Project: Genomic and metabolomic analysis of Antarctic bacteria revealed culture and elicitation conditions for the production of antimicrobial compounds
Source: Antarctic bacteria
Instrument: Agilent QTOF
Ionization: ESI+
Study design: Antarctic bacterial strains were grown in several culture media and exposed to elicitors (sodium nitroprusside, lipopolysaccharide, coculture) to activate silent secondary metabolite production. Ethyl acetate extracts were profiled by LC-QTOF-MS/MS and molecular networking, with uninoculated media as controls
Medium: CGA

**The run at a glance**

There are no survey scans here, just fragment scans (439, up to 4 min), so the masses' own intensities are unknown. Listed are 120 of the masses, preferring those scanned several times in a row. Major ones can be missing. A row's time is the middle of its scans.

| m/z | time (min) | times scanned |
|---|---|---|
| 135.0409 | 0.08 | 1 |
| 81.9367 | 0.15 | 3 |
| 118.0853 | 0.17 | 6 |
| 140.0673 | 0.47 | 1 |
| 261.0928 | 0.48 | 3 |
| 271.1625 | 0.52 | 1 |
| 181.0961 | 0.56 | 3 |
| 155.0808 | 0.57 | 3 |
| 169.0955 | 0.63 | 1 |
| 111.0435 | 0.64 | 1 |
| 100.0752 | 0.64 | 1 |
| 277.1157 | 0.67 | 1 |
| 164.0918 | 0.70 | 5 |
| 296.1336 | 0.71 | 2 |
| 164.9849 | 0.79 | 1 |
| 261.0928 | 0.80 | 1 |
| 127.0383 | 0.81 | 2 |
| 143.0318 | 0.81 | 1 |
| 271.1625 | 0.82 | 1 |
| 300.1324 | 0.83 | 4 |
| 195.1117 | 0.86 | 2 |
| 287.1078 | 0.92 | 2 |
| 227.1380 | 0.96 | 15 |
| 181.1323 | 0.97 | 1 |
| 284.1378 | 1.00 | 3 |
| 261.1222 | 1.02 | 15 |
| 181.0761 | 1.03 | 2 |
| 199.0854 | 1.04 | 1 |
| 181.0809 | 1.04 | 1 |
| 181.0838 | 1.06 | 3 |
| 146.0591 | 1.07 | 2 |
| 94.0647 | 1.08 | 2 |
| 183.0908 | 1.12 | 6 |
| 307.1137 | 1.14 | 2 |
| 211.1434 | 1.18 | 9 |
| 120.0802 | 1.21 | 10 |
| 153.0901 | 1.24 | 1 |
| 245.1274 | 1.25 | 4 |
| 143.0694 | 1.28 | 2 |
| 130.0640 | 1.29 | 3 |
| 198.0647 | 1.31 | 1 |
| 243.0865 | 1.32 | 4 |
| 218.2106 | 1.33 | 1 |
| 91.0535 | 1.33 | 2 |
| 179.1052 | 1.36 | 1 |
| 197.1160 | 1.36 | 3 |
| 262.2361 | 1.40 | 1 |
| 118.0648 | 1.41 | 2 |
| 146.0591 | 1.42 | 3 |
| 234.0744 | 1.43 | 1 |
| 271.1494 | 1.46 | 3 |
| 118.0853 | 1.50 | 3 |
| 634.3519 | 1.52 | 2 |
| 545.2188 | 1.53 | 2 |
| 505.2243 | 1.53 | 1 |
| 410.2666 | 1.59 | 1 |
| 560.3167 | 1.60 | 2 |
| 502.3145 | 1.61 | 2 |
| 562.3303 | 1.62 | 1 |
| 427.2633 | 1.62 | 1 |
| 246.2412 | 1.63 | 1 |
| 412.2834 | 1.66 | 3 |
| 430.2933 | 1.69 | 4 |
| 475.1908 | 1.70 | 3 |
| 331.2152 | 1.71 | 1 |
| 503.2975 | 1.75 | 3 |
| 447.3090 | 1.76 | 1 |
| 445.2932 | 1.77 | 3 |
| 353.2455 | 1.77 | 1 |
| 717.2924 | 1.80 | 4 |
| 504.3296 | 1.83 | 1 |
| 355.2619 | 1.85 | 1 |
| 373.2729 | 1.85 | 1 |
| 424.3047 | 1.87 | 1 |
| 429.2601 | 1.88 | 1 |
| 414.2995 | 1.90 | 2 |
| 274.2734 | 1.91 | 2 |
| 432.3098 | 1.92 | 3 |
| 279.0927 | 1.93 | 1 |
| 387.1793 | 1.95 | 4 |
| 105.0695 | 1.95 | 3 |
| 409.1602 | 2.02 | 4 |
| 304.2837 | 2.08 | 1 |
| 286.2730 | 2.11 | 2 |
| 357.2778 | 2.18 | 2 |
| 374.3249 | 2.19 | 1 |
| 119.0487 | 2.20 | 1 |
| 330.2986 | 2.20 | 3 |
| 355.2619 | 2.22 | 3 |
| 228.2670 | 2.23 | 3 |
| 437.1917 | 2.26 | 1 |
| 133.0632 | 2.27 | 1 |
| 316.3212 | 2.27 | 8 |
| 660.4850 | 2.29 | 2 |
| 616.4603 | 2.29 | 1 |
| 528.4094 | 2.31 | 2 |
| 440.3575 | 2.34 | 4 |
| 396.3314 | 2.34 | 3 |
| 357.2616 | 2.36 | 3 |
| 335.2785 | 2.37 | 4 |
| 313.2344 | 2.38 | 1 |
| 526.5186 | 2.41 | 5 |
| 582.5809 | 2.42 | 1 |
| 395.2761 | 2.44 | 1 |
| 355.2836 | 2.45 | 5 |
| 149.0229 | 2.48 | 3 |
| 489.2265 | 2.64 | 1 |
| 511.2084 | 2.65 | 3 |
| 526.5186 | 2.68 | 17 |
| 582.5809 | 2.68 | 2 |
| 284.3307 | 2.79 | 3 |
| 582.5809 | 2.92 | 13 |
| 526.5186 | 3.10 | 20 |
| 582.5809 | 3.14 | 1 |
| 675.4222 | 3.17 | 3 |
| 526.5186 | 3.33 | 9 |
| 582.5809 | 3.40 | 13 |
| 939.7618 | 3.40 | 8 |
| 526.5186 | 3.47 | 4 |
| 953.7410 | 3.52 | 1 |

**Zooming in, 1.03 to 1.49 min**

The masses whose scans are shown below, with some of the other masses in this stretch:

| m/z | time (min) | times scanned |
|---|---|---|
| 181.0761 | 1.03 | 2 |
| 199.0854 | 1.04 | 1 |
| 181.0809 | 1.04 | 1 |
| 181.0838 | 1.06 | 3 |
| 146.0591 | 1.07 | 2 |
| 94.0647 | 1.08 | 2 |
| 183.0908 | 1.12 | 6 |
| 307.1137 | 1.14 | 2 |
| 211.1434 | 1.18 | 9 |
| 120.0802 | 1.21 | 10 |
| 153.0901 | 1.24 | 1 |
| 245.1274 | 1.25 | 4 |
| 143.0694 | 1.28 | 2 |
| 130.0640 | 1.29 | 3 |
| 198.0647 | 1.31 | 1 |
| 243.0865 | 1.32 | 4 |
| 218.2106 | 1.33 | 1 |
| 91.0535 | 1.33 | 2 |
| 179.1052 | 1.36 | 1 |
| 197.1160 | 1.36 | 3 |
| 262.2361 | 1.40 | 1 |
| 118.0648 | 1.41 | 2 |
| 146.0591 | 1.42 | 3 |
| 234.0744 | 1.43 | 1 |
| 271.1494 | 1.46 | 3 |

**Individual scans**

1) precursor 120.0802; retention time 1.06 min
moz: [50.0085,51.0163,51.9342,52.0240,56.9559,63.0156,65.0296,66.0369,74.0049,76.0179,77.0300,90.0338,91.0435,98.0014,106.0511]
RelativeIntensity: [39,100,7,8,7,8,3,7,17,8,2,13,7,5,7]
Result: Ion formula probably C8H10N+. Much of the strong signal is not assigned to this ion.

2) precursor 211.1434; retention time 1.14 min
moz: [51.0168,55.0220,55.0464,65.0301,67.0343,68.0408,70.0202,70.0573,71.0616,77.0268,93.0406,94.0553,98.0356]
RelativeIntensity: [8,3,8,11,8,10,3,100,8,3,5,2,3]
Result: Ion formula probably C11H19N2O2+. This scan alone may not settle the call. Much of the strong signal is not assigned to this ion.

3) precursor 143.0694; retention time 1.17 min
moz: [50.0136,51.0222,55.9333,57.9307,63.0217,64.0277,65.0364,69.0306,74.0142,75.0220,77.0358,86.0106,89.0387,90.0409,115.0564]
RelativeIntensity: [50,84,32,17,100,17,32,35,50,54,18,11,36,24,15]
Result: Ion formula probably C7H11O3+. This scan alone may not settle the call. Confidence 0.72.
Assigned peaks:
- 89.0387 C7H5+ (loss of 3 H2O)
- 63.0217 C5H3+
- 51.0222 C4H3+ (loss of C3H8O3)
Ranked candidates for C7H10O3 [M+H]+:
- 2,4,9-trioxatricyclo[3.3.1.13,7]decane, C1C2CC3OC1OC(C2)O3 10%
- methyl 5-methoxypenta-2,4-dienoate, COC=CC=CC(=O)OC 3%
- 2,2,5-trimethyl-1,3-dioxin-4-one, CC1=COC(C)(C)OC1=O 3%
- not listed 84%

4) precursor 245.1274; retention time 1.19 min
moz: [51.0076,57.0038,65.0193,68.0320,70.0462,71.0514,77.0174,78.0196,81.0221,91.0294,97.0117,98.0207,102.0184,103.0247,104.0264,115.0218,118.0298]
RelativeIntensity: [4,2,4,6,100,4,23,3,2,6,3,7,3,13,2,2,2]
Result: Ion formula probably C14H17N2O2+. This scan alone may not settle the call. Much of the strong signal is not assigned to this ion.

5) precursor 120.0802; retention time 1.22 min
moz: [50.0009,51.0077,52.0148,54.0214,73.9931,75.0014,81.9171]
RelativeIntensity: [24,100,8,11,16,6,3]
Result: Ion formula C8H10N+; adduct and structure open. This scan alone may not settle the call. Much of the strong signal is not assigned to this ion.

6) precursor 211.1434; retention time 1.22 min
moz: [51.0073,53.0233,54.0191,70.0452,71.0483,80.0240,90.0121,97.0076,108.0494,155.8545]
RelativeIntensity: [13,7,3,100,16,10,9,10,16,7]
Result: Ion formula probably C11H19N2O2+. This scan alone may not settle the call. Much of the strong signal is not assigned to this ion.

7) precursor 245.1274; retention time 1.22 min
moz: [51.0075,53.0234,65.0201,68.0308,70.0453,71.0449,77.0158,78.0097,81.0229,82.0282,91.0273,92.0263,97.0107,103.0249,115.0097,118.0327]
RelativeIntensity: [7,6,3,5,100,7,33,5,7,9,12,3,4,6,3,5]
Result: Ion formula probably C14H17N2O2+. This scan alone may not settle the call. Much of the strong signal is not assigned to this ion.

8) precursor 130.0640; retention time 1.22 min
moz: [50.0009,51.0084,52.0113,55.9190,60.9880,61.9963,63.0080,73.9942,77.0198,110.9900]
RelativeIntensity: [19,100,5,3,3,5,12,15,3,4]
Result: Ion formula C9H8N+; adduct and structure open. This scan alone may not settle the call. Much of the strong signal is not assigned to this ion.

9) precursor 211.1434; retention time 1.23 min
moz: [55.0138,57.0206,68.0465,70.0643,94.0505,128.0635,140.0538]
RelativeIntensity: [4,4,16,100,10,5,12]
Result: [M+H]+ of C11H18N2O2; a weak lead is Cyclo(proline-leucine), CC(C)CC1NC(=O)C2CCCN2C1=O or something close to it. Confidence 0.61.
Assigned peaks:
- 70.0643 C4H8N+

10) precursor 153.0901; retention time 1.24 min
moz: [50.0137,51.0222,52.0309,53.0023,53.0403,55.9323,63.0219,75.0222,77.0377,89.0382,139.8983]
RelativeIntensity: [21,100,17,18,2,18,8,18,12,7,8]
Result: Ion C9H13O2+, likely [M+H]+ of C9H12O2; structure open. Confidence 0.86.
Assigned peaks:
- 89.0382 C7H5+
- 77.0377 C6H5+ (loss of C3H8O2)
- 63.0219 C5H3+ (loss of C4H10O2)
- 53.0023 C3HO+
- 51.0222 C4H3+

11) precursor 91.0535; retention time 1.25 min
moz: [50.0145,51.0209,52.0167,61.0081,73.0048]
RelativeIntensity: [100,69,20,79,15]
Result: Ion formula probably C7H7+. This scan alone may not settle the call. Confidence 0.82.

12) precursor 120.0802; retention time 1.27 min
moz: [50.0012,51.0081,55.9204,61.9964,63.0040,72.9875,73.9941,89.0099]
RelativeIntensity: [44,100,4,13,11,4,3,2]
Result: Ion formula C8H10N+; adduct and structure open. This scan alone may not settle the call. Much of the strong signal is not assigned to this ion.

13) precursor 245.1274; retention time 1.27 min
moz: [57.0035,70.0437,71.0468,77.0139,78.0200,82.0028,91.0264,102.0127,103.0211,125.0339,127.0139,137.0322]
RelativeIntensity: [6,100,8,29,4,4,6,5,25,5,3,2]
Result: Ion formula probably C14H17N2O2+. This scan alone may not settle the call. Much of the strong signal is not assigned to this ion.

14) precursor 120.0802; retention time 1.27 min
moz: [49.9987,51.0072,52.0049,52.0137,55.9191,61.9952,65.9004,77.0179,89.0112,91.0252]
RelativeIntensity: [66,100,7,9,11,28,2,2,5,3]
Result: Ion formula probably C8H10N+. This scan alone may not settle the call. Much of the strong signal is not assigned to this ion.

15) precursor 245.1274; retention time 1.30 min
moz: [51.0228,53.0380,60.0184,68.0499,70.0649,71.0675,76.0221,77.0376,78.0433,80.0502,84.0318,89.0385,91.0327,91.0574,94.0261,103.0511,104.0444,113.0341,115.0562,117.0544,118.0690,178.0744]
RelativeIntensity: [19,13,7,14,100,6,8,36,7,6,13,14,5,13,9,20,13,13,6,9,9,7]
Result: [M+H]+ of C14H16N2O2; a weak lead is cyclo(L-Phe-D-Pro), O=C1NC(Cc2ccccc2)C(=O)N2CCCC12 or something close to it. Confidence 0.66.
Assigned peaks:
- 113.0341 C4H5N2O2+
- 103.0511 C3H7N2O2+
- 89.0385 C7H5+
- 80.0502 C5H6N+
- 77.0376 C6H5+
- 70.0649 C4H8N+
- 68.0499 C4H6N+
- 53.0380 C4H5+
- 51.0228 C4H3+

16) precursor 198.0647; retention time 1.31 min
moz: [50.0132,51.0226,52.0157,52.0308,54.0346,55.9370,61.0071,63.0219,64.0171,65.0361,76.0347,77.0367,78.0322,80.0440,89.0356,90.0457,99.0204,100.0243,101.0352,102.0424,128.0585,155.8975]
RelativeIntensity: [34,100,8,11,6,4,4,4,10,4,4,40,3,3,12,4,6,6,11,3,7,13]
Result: Ion formula probably C11H8N3O+. Possibly formed in the source. Confidence 0.80.
Assigned peaks:
- 64.0171 C4H2N+
- 63.0219 C5H3+
- 54.0346 C3H4N+
- 51.0226 C4H3+

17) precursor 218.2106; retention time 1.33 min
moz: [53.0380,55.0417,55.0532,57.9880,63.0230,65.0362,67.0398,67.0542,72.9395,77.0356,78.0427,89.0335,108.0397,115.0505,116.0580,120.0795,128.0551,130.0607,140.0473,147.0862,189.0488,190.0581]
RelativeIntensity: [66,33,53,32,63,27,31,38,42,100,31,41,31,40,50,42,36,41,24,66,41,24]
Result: Ion formula probably C12H28NO2+. This scan alone may not settle the call. Much of the strong signal is not assigned to this ion.

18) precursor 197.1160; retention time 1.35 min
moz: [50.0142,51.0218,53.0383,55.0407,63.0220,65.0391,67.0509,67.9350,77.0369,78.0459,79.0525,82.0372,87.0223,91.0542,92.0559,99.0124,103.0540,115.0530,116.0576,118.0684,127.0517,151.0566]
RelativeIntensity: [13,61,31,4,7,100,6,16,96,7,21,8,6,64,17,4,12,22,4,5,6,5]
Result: Ion C11H17O3+, likely [M+H]+ of C11H16O3; structure open. Confidence 0.84.
Assigned peaks:
- 115.0530 C9H7+
- 103.0540 C8H7+
- 91.0542 C7H7+
- 79.0525 C6H7+
- 77.0369 C6H5+
- 65.0391 C5H5+
- 63.0220 C5H3+
- 53.0383 C4H5+
- 51.0218 C4H3+

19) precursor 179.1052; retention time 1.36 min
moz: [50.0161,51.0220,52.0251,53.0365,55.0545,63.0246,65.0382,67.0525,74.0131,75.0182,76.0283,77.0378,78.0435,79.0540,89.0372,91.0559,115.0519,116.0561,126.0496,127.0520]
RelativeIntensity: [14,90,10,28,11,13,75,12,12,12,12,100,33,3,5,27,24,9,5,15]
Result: Appears at about the same time as scan 18, and together they fit one molecule, C11H16O3, as [M+H]+ there and [M+H-H2O]+ here. So this ion is probably C11H15O2+.
Assigned peaks:
- 89.0372 C7H5+ (loss of C4H10O2)
- 77.0378 C6H5+
- 67.0525 C5H7+
- 65.0382 C5H5+
- 55.0545 C4H7+
- 51.0220 C4H3+

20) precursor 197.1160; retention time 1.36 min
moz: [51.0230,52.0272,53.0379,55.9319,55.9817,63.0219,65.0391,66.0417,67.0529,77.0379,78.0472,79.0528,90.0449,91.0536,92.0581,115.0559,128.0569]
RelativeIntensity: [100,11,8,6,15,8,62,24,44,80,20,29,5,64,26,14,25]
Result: Ion C11H17O3+, likely [M+H]+ of C11H16O3; structure open. Confidence 0.83.
Assigned peaks:
- 91.0536 C7H7+
- 79.0528 C6H7+
- 77.0379 C6H5+
- 67.0529 C5H7+
- 65.0391 C5H5+
- 63.0219 C5H3+
- 53.0379 C4H5+
- 51.0230 C4H3+

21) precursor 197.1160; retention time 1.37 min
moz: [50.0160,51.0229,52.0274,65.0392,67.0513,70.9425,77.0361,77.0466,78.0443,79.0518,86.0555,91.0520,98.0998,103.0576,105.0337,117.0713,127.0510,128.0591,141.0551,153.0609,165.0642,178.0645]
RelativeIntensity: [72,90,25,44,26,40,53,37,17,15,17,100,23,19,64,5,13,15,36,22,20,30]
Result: Ion formula C11H17O3+; adduct and structure open. This scan alone may not settle the call. Much of the strong signal is not assigned to this ion.

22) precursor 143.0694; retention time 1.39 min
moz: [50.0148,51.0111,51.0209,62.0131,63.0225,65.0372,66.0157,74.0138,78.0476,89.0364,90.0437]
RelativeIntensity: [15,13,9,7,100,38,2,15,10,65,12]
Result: Ion C7H11O3+, likely [M+H]+ of C7H10O3; structure open. Confidence 0.72.
Assigned peaks:
- 65.0372 C5H5+ (loss of C2H6O3)
- 63.0225 C5H3+
Ranked candidates for C7H10O3 [M+H]+:
- methyl 5-methyl-2,3-dihydrofuran-4-carboxylate, COC(=O)C1=C(C)OCC1 11%
- not listed 89%

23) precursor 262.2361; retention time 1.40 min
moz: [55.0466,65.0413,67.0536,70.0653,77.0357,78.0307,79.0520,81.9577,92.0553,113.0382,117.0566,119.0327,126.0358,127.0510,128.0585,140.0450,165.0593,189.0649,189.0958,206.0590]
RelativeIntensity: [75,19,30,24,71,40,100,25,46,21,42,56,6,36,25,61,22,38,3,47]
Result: Ion formula probably C14H32NO3+. This scan alone may not settle the call. Much of the strong signal is not assigned to this ion.

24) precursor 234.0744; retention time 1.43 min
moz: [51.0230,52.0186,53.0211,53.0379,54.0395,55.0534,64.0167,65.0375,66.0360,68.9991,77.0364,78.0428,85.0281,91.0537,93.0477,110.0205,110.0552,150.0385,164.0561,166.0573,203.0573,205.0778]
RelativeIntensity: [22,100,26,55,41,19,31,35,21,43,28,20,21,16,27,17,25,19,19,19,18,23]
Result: Fragments with one fitting formula: 55.0534 C4H7+, 52.0186 C3H2N+, 51.0230 C4H3+. No confident formula. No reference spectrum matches.

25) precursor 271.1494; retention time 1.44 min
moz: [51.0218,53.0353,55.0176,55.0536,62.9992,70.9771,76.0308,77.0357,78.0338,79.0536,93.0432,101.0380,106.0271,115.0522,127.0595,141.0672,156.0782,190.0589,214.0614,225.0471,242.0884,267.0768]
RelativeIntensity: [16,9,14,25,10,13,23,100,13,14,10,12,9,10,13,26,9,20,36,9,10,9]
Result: Fragments with one fitting formula: 78.0338 C5H4N+, 55.0536 C4H7+, 55.0176 C3H3O+. No confident formula. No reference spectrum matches.

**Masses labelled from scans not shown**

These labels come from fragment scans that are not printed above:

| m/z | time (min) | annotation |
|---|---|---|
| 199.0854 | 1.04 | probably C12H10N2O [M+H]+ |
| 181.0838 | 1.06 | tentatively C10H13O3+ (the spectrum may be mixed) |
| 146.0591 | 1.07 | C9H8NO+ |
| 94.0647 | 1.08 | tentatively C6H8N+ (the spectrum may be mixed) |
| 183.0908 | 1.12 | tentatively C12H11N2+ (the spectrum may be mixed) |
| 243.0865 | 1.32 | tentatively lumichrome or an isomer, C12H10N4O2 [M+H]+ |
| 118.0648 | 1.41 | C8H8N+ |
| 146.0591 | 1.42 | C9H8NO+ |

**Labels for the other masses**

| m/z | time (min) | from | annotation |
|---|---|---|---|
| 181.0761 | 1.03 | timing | probably [M+H-H2O]+ of the molecule that gives 199.0854 (C12H10N2O) |
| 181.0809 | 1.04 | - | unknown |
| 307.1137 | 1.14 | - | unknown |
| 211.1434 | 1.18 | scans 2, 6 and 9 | tentatively Cyclo(proline-leucine) or an isomer, C11H18N2O2 [M+H]+ |
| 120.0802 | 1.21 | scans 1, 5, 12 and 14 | tentatively C8H10N+ (the spectrum may be mixed) |
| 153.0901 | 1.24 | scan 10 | probably C9H12O2 [M+H]+ |
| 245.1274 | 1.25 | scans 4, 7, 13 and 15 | tentatively cyclo(L-Phe-D-Pro) or an isomer, C14H16N2O2 [M+H]+ |
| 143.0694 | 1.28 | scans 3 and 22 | probably C7H10O3 [M+H]+ |
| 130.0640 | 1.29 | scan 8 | probably C9H8N+ (the spectrum may be mixed) |
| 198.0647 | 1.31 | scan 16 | tentatively C11H8N3O+ |
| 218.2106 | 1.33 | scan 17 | tentatively C12H28NO2+ (the spectrum may be mixed) |
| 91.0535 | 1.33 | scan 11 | tentatively C7H7+ |
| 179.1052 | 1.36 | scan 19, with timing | probably [M+H-H2O]+ of the molecule that gives 197.1160 (C11H16O3) |
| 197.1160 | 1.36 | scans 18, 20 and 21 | probably C11H16O3 [M+H]+ |
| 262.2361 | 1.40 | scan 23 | tentatively C14H32NO3+ (the spectrum may be mixed) |
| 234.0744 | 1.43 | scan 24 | unknown |
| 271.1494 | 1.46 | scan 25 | unknown |

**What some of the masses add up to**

- At 1.04 min, 2 masses probably come from one molecule, C12H10N2O: 199.0854 [M+H]+ and 181.0761 [M+H-H2O]+.
- At 1.36 min, 2 masses probably come from one molecule, C11H16O3: 197.1160 [M+H]+ and 179.1052 [M+H-H2O]+.